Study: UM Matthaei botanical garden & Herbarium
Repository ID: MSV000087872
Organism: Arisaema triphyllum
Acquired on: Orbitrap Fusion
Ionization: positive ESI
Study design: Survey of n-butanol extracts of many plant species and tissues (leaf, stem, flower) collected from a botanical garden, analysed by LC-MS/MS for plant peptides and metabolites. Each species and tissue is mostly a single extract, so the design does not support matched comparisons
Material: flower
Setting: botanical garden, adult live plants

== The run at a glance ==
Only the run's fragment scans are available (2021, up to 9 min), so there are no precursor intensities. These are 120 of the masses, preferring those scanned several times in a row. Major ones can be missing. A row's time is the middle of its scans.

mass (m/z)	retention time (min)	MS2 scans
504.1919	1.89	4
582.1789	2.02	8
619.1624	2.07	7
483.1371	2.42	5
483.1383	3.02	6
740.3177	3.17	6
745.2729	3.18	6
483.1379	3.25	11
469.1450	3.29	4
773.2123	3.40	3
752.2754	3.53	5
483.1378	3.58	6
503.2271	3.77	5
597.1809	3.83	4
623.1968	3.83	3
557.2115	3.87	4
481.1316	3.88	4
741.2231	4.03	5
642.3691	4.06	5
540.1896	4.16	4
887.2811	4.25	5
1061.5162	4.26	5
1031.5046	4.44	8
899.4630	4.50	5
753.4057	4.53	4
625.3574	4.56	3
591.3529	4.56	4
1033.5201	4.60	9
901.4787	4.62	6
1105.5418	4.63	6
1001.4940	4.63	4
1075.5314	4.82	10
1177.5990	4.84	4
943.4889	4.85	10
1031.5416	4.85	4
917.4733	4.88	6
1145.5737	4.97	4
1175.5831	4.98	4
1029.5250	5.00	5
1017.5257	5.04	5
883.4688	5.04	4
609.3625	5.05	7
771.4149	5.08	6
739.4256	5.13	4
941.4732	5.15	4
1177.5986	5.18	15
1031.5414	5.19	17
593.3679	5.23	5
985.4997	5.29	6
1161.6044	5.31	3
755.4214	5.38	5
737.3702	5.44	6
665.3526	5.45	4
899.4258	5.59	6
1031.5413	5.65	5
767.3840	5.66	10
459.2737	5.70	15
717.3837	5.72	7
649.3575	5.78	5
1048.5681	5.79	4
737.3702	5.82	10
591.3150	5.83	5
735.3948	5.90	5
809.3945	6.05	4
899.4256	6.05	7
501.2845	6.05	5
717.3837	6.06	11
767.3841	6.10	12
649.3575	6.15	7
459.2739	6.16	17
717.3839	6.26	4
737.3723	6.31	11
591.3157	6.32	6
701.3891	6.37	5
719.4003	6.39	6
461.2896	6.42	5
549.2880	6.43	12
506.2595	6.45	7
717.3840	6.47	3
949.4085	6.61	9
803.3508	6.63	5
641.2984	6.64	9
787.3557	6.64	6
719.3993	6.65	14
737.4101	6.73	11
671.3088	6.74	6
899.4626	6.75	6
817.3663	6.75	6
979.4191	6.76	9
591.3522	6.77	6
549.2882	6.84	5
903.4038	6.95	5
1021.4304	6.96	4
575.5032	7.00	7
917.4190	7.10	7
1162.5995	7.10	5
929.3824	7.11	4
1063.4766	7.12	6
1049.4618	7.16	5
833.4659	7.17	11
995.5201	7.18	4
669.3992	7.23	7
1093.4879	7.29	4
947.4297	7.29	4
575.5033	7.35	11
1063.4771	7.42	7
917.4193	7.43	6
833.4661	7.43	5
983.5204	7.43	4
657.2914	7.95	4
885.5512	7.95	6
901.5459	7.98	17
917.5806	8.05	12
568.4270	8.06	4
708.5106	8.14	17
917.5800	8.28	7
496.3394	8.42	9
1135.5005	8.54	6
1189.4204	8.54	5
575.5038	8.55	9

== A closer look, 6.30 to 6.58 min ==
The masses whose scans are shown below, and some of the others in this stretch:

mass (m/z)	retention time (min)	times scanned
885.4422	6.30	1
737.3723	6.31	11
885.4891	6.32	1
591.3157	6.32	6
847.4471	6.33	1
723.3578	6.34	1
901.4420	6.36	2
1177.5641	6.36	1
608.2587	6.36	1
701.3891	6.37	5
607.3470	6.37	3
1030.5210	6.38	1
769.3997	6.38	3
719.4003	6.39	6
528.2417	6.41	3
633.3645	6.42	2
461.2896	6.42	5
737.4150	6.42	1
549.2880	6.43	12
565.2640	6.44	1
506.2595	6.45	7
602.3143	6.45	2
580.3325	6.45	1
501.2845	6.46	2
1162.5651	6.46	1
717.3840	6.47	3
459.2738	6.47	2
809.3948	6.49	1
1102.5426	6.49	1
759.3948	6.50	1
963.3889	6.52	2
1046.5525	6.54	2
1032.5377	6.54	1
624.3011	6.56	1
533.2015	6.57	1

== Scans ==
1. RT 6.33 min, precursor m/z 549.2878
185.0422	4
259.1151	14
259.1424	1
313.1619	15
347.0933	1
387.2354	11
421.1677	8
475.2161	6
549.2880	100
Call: C24H46NaO12+; most likely C24H46O12 as [M+Na]+. No structure assigned. Confidence 0.84.
Assigned peaks:
m/z 185.0422 C6H10NaO5+
m/z 259.1151 C10H20NaO6+
m/z 313.1619 C14H26NaO6+
m/z 387.2354 C18H36NaO7+
m/z 421.1677 C16H30NaO11+
m/z 475.2161 C20H36NaO11+ loss of C4H10O
m/z 549.2880 precursor

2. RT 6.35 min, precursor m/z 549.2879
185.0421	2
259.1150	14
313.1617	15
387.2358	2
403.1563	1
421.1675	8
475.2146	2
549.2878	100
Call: C24H46NaO12+; most likely C24H46O12 as [M+Na]+. No structure assigned. Confidence 0.84.
Assigned peaks:
m/z 185.0421 C6H10NaO5+
m/z 259.1150 C10H20NaO6+
m/z 313.1617 C14H26NaO6+
m/z 387.2358 C18H36NaO7+
m/z 403.1563 C16H28NaO10+
m/z 421.1675 C16H30NaO11+
m/z 475.2146 C20H36NaO11+ loss of C4H10O
m/z 549.2878 precursor

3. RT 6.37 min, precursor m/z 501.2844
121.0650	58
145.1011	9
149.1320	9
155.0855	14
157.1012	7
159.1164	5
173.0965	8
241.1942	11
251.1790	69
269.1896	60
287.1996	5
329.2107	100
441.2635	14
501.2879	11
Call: Tentative composition C29H41O7+. Confidence 0.78.
Assigned peaks:
m/z 121.0650 C8H9O+
m/z 145.1011 C11H13+
m/z 149.1320 C11H17+
m/z 155.0855 C12H11+
m/z 157.1012 C12H13+
m/z 159.1164 C12H15+
m/z 173.0965 C12H13O+
m/z 241.1942 C18H25+
m/z 329.2107 C21H29O3+
m/z 441.2635 C27H37O5+ loss of C2H4O2
m/z 501.2879 precursor

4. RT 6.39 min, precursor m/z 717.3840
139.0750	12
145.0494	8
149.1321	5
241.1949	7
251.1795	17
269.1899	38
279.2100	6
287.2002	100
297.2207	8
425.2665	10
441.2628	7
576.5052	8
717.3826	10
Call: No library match. No formula scored well. By mass alone: 149.1321 C11H17+.

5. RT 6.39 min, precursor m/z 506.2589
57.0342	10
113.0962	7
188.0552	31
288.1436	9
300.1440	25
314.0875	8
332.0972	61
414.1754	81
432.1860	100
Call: Tentative composition C23H40NO11+. This scan alone may not settle the call. Confidence 0.78.
Assigned peaks:
m/z 57.0342 C3H5O+
m/z 113.0962 C7H13O+
m/z 188.0552 C7H10NO5+
m/z 288.1436 C13H22NO6+
m/z 300.1440 C14H22NO6+
m/z 332.0972 C13H18NO9+
m/z 432.1860 C19H30NO10+ loss of C4H10O

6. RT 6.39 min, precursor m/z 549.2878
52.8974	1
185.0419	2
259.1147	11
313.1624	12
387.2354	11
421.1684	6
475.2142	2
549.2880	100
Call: C24H46NaO12+; most likely C24H46O12 as [M+Na]+. No structure assigned. Confidence 0.84.
Assigned peaks:
m/z 185.0419 C6H10NaO5+
m/z 259.1147 C10H20NaO6+
m/z 313.1624 C14H26NaO6+
m/z 387.2354 C18H36NaO7+
m/z 421.1684 C16H30NaO11+
m/z 475.2142 C20H36NaO11+ loss of C4H10O
m/z 549.2880 precursor

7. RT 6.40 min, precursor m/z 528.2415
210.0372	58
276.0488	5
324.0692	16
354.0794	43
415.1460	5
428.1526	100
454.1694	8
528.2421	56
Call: Tentative composition C23H39NNaO11+. This ion alone may not settle the call. Confidence 0.69.
Assigned peaks:
m/z 210.0372 C7H9NNaO5+
m/z 324.0692 C12H15NNaO8+
m/z 354.0794 C13H17NNaO9+
m/z 428.1526 C17H27NNaO10+
m/z 454.1694 C19H29NNaO10+ loss of C4H10O
m/z 528.2421 precursor

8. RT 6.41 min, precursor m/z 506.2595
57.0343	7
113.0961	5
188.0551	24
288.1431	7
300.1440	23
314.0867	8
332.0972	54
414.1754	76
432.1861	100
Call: Tentative composition C23H40NO11+. This scan alone may not settle the call. Confidence 0.78.
Assigned peaks:
m/z 57.0343 C3H5O+
m/z 113.0961 C7H13O+
m/z 188.0551 C7H10NO5+
m/z 300.1440 C14H22NO6+
m/z 332.0972 C13H18NO9+
m/z 432.1861 C19H30NO10+ loss of C4H10O

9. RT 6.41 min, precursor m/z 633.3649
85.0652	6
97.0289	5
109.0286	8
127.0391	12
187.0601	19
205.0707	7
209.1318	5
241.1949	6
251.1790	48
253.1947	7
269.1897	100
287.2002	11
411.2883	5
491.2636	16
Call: C35H53O10+; most likely C35H52O10 as [M+H]+. No structure assigned. Confidence 0.95. Class: Steroids and steroid derivatives.
Assigned peaks:
m/z 85.0652 C5H9O+
m/z 97.0289 C5H5O2+
m/z 109.0286 C6H5O2+
m/z 187.0601 C8H11O5+
m/z 205.0707 C8H13O6+
m/z 209.1318 C16H17+
m/z 241.1949 C18H25+
m/z 253.1947 C19H25+
m/z 411.2883 C27H39O3+
m/z 491.2636 C27H39O8+

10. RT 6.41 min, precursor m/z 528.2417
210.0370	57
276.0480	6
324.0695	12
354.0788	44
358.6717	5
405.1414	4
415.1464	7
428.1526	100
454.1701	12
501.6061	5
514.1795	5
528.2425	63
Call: Tentative composition C23H39NNaO11+. This ion alone may not settle the call. Confidence 0.70.
Assigned peaks:
m/z 210.0370 C7H9NNaO5+
m/z 324.0695 C12H15NNaO8+
m/z 354.0788 C13H17NNaO9+
m/z 428.1526 C17H27NNaO10+
m/z 528.2425 precursor

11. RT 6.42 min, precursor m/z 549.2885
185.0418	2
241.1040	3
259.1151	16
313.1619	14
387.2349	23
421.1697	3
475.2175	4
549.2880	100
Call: C24H46NaO12+; most likely C24H46O12 as [M+Na]+. No structure assigned. Confidence 0.84.
Assigned peaks:
m/z 185.0418 C6H10NaO5+
m/z 241.1040 C10H18NaO5+
m/z 259.1151 C10H20NaO6+
m/z 313.1619 C14H26NaO6+
m/z 387.2349 C18H36NaO7+
m/z 549.2880 precursor

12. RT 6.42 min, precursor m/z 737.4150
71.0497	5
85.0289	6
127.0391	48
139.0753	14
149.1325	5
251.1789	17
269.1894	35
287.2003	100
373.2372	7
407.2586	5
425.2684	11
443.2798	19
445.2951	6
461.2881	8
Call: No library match. Candidate ion formulas, none certain: C45H57N2O7+, score 0.18. By mass alone: 149.1325 C11H17+, 139.0753 C8H11O2+, 85.0289 C4H5O2+.

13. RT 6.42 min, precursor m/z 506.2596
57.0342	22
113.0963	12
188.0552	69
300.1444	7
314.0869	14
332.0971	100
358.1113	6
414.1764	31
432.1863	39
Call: Tentative composition C23H40NO11+. This scan alone may not settle the call. Confidence 0.78.
Assigned peaks:
m/z 57.0342 C3H5O+
m/z 113.0963 C7H13O+
m/z 188.0552 C7H10NO5+
m/z 300.1444 C14H22NO6+
m/z 332.0971 C13H18NO9+
m/z 432.1863 C19H30NO10+ loss of C4H10O

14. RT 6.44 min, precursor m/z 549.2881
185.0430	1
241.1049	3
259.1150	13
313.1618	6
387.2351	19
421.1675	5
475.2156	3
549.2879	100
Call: C24H46NaO12+; most likely C24H46O12 as [M+Na]+. No structure assigned. Confidence 0.84.
Assigned peaks:
m/z 185.0430 C6H10NaO5+
m/z 241.1049 C10H18NaO5+
m/z 259.1150 C10H20NaO6+
m/z 313.1618 C14H26NaO6+
m/z 387.2351 C18H36NaO7+
m/z 421.1675 C16H30NaO11+
m/z 475.2156 C20H36NaO11+ loss of C4H10O
m/z 549.2879 precursor

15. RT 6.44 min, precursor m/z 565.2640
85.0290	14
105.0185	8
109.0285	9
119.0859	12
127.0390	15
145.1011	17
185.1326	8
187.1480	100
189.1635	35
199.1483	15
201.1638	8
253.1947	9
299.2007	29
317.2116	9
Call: Appears at about the same time as scan 1, and together they fit one molecule, C24H46O12, as [M+Na]+ there and [M+K]+ here. From this scan alone: Tentative composition C29H41O11+. Confidence 0.78.
Assigned peaks:
m/z 85.0290 C4H5O2+
m/z 105.0185 C3H5O4+
m/z 109.0285 C6H5O2+
m/z 119.0859 C9H11+
m/z 145.1011 C11H13+
m/z 185.1326 C14H17+
m/z 187.1480 C14H19+
m/z 189.1635 C14H21+
m/z 199.1483 C15H19+
m/z 201.1638 C15H21+
m/z 253.1947 C19H25+
m/z 299.2007 C20H27O2+
m/z 317.2116 C20H29O3+

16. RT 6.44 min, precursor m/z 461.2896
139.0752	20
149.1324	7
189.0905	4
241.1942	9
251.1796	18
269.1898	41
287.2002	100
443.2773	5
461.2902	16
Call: C27H41O6+; most likely C27H40O6 as [M+H]+. No structure assigned. Confidence 0.86. Class: Steroids and steroid derivatives.
Assigned peaks:
m/z 139.0752 C8H11O2+
m/z 149.1324 C11H17+
m/z 189.0905 C12H13O2+
m/z 241.1942 C18H25+
m/z 461.2902 precursor

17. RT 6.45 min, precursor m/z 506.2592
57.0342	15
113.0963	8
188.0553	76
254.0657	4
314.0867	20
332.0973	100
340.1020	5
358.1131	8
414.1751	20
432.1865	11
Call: Tentative composition C23H40NO11+. This scan alone may not settle the call. Confidence 0.78.
Assigned peaks:
m/z 57.0342 C3H5O+
m/z 113.0963 C7H13O+
m/z 188.0553 C7H10NO5+
m/z 254.0657 C11H12NO6+
m/z 332.0973 C13H18NO9+
m/z 432.1865 C19H30NO10+ loss of C4H10O

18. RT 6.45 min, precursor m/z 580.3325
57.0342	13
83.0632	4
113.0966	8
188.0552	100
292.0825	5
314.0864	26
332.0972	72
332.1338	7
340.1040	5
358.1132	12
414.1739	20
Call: Composition C27H50NO12+; not identified further. This scan alone may not settle the call. Confidence 0.95.
Assigned peaks:
m/z 57.0342 C3H5O+
m/z 113.0966 C7H13O+
m/z 188.0552 C7H10NO5+
m/z 292.0825 C14H14NO6+
m/z 314.0864 C13H16NO8+
m/z 332.1338 C14H22NO8+

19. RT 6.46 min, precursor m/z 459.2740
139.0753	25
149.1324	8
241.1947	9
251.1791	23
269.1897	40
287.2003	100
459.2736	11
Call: Composition C27H39O6+; not identified further. Confidence 1.00. Class: Steroids and steroid derivatives.
Assigned peaks:
m/z 139.0753 C8H11O2+
m/z 149.1324 C11H17+
m/z 241.1947 C18H25+
m/z 459.2736 precursor

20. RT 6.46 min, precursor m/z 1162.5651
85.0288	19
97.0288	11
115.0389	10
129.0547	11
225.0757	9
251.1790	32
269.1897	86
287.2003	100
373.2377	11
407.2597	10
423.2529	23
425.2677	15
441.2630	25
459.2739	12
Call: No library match. No formula scored well. By mass alone: 115.0389 C5H7O3+, 97.0288 C5H5O2+, 85.0288 C4H5O2+.

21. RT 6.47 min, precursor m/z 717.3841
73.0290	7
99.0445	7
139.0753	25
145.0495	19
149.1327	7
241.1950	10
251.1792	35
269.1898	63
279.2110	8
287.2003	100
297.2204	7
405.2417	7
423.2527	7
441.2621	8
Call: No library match. Candidate ion formulas, none certain: C39H57O12+, score 0.77. Top candidate: [M+H]+ of C39H56O12. If C39H57O12+: fragment formulas: 423.2527 C27H35O4+, 405.2417 C27H33O3+, 297.2204 C21H29O+, 279.2110 C21H27+, 241.1950 C18H25+, 149.1327 C11H17+, 139.0753 C8H11O2+, 99.0445 C5H7O2+, 73.0290 C3H5O2+.

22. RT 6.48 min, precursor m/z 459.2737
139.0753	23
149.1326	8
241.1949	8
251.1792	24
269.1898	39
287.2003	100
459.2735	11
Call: Composition C27H39O6+; not identified further. Confidence 1.00. Class: Steroids and steroid derivatives.
Assigned peaks:
m/z 139.0753 C8H11O2+
m/z 149.1326 C11H17+
m/z 241.1949 C18H25+
m/z 459.2735 precursor

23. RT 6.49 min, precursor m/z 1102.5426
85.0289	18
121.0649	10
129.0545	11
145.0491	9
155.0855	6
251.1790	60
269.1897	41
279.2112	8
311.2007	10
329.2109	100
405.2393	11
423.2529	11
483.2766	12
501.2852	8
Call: Tentative composition C53H84NO23+. This ion alone may not settle the call. Confidence 0.80.
Assigned peaks:
m/z 85.0289 C4H5O2+
m/z 121.0649 C8H9O+
m/z 155.0855 C12H11+
m/z 279.2112 C21H27+
m/z 311.2007 C21H27O2+
m/z 329.2109 C21H29O3+
m/z 423.2529 C27H35O4+
m/z 483.2766 C32H37NO3+•
m/z 501.2852 C29H41O7+

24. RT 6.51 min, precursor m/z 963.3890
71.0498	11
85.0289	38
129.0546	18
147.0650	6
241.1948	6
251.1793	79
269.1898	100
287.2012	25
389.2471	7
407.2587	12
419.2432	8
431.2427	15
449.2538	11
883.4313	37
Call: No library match. No formula scored well. Mass differences fit SO3 to 883.4313. By mass alone: 147.0650 C6H11O4+, 85.0289 C4H5O2+.

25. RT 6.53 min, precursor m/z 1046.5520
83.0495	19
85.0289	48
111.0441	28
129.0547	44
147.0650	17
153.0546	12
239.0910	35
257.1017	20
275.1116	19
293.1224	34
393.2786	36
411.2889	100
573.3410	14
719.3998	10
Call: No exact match. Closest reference: a known compound, CC1CCC2(OC1)OC1CC3C4CC=C5CC(OC6OC(C)C(OC7OC(C)C(OC8OC(CO)C(O)C(O)C8O)C(O)C7O)C(O)C6OC6OC(C)C(O)C(O)C6O)CCC5(C)C4CCC3(C)C1(O)C2C ([M+NH4]+ 1048.5687), shifted by -2.0157 (-H2). That gives C51H80O21 ([M+NH4]+). The formula is firmer than the structure.
Assigned peaks:
m/z 83.0495 C5H7O+
m/z 85.0289 C4H5O2+
m/z 111.0441 C6H7O2+
m/z 147.0650 C6H11O4+
m/z 153.0546 C8H9O3+
m/z 239.0910 C12H15O5+
m/z 257.1017 C12H17O6+
m/z 275.1116 C12H19O7+
m/z 293.1224 C12H21O8+
m/z 393.2786 C27H37O2+
m/z 411.2889 C27H39O3+
m/z 719.3998 C39H59O12+

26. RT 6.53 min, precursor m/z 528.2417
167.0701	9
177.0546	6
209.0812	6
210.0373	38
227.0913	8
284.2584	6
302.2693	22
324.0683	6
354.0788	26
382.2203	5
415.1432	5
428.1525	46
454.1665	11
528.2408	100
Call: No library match. Candidate ion formulas, none certain: C23H39NNaO11+, score 0.12; C29H38NO6S+, score 0.09.

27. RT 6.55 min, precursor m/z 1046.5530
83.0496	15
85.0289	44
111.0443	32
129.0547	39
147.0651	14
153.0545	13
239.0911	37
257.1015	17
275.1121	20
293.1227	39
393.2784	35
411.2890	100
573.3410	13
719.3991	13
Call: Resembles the [M+NH4]+ spectrum of a known compound (CC1CCC2(OC1)OC1CC3C4CC=C5CC(OC6OC(C)C(OC7OC(C)C(OC8OC(CO)C(O)C(O)C8O)C(O)C7O)C(O)C6OC6OC(C)C(O)C(O)C6O)CCC5(C)C4CCC3(C)C1(O)C2C, m/z 1048.5687); the precursor differs by -H2. Likely C51H80O21, observed as [M+NH4]+. The link is tentative.
Assigned peaks:
m/z 83.0496 C5H7O+
m/z 85.0289 C4H5O2+
m/z 111.0443 C6H7O2+
m/z 147.0651 C6H11O4+
m/z 153.0545 C8H9O3+
m/z 239.0911 C12H15O5+
m/z 257.1015 C12H17O6+
m/z 275.1121 C12H19O7+
m/z 293.1227 C12H21O8+
m/z 393.2784 C27H37O2+
m/z 411.2890 C27H39O3+
m/z 719.3991 C39H59O12+

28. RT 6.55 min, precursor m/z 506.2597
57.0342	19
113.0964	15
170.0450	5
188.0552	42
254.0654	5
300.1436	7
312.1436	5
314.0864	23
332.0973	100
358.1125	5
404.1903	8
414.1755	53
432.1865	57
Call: Tentative composition C23H40NO11+. This scan alone may not settle the call. Confidence 0.75.
Assigned peaks:
m/z 57.0342 C3H5O+
m/z 113.0964 C7H13O+
m/z 170.0450 C7H8NO4+
m/z 188.0552 C7H10NO5+
m/z 254.0654 C11H12NO6+
m/z 300.1436 C14H22NO6+
m/z 312.1436 C15H22NO6+
m/z 332.0973 C13H18NO9+
m/z 404.1903 C18H30NO9+
m/z 432.1865 C19H30NO10+ loss of C4H10O

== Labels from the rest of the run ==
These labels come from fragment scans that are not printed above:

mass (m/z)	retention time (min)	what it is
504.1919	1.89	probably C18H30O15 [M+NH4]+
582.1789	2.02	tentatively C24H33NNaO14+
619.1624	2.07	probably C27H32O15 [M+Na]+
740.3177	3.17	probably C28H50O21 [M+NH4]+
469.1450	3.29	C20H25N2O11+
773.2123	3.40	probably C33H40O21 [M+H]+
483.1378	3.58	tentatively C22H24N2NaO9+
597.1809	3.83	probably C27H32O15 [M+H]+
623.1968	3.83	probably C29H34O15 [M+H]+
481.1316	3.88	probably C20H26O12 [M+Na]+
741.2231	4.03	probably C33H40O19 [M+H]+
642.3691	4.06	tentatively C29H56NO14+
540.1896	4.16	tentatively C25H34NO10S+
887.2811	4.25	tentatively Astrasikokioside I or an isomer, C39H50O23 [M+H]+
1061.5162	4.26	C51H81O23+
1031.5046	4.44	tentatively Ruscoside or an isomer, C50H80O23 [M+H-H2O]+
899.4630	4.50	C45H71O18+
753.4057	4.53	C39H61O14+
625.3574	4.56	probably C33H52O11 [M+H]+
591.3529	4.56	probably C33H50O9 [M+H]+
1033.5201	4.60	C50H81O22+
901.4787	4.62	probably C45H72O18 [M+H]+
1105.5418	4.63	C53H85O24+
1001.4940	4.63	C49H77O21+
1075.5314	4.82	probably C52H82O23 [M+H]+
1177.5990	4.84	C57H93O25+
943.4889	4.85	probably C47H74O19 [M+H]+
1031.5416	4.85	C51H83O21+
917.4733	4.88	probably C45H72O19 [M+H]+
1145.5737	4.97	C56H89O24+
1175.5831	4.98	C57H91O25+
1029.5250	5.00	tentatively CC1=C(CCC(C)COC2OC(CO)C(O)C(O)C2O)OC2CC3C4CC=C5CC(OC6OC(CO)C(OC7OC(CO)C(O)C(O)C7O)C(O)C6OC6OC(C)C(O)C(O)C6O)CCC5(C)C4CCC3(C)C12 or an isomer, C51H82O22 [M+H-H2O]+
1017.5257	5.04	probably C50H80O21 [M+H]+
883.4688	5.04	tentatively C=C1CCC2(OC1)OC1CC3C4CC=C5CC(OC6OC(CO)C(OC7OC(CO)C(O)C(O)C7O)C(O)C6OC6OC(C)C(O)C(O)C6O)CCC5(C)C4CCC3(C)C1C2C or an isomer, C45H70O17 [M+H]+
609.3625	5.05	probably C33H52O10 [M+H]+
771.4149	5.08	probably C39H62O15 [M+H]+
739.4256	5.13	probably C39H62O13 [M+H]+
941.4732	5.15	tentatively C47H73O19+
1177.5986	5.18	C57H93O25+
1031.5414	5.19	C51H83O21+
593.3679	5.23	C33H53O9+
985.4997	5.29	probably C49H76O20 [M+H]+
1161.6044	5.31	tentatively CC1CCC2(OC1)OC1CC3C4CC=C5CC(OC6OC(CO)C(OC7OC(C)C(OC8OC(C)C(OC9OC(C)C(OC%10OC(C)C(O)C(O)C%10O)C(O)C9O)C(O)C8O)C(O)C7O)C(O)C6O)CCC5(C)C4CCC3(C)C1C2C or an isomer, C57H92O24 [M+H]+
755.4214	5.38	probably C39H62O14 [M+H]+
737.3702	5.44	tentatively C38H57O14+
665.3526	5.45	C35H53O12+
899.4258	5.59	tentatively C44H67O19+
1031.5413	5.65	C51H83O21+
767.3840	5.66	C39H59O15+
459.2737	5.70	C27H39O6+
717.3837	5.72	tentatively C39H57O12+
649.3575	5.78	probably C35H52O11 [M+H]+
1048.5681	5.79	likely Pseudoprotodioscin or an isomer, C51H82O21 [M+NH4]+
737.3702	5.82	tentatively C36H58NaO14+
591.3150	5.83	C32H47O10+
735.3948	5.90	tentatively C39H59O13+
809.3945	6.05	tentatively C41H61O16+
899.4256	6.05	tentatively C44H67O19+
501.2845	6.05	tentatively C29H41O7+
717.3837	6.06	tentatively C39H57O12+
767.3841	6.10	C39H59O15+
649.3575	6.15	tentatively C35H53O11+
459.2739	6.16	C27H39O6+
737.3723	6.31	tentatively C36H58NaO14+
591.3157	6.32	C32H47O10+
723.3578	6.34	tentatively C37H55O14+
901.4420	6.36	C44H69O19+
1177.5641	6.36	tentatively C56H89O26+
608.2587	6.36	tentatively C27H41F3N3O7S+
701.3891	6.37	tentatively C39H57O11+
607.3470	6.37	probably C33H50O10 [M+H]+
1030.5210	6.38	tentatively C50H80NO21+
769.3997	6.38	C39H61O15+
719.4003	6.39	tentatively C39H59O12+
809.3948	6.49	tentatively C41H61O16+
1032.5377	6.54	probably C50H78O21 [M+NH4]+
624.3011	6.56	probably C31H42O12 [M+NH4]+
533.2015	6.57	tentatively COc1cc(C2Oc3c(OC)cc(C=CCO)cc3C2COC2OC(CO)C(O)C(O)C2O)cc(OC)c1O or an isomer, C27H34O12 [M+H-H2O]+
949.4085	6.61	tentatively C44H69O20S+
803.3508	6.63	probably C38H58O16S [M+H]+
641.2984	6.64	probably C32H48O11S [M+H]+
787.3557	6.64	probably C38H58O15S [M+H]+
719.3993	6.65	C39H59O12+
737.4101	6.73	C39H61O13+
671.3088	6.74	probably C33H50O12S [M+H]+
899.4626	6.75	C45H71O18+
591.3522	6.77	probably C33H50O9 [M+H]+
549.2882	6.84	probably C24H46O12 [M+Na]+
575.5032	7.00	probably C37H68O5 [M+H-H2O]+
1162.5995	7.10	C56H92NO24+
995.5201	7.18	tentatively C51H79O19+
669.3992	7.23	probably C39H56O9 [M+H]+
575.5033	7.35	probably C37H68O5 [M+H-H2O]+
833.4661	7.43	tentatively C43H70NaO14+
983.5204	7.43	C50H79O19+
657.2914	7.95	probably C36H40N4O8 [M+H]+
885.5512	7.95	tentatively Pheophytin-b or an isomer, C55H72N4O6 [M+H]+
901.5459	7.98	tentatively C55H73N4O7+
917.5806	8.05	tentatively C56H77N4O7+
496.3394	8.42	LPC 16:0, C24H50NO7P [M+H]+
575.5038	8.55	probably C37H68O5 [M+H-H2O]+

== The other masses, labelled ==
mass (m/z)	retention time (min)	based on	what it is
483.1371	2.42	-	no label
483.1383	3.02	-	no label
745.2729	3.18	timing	probably [M+Na]+ of the molecule that gives 740.3177 (C28H50O21)
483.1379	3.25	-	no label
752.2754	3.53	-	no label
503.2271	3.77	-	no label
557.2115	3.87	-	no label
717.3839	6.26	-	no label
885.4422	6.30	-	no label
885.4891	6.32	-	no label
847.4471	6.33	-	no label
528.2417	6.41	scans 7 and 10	tentatively C23H39NNaO11+
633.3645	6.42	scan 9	probably C35H52O10 [M+H]+
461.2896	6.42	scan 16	probably C27H40O6 [M+H]+
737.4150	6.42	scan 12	no label
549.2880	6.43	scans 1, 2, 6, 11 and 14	probably C24H46O12 [M+Na]+
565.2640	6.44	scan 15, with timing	tentatively C29H41O11+, though it may just be [M+K]+ of the molecule that gives 549.2880 (C24H46O12)
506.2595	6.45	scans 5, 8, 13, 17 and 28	tentatively C23H40NO11+
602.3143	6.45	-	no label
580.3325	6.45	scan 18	probably C27H50NO12+
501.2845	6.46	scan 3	tentatively C29H41O7+
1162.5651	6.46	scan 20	no label
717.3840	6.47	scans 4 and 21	no label
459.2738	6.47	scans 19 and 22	C27H39O6+
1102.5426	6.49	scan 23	tentatively C53H84NO23+
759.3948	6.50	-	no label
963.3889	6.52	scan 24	no label
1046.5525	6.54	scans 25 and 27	probably C51H80O21 [M+NH4]+
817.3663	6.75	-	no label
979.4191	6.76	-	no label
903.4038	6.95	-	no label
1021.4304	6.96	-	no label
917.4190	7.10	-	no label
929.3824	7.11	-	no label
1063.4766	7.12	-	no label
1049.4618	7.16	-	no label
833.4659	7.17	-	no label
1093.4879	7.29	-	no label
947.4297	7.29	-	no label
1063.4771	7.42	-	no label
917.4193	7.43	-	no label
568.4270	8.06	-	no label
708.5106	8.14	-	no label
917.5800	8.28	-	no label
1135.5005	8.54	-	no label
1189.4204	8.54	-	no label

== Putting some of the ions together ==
- At 3.17 min, 2 masses probably come from one molecule, C28H50O21: 740.3177 [M+NH4]+ and 745.2729 [M+Na]+.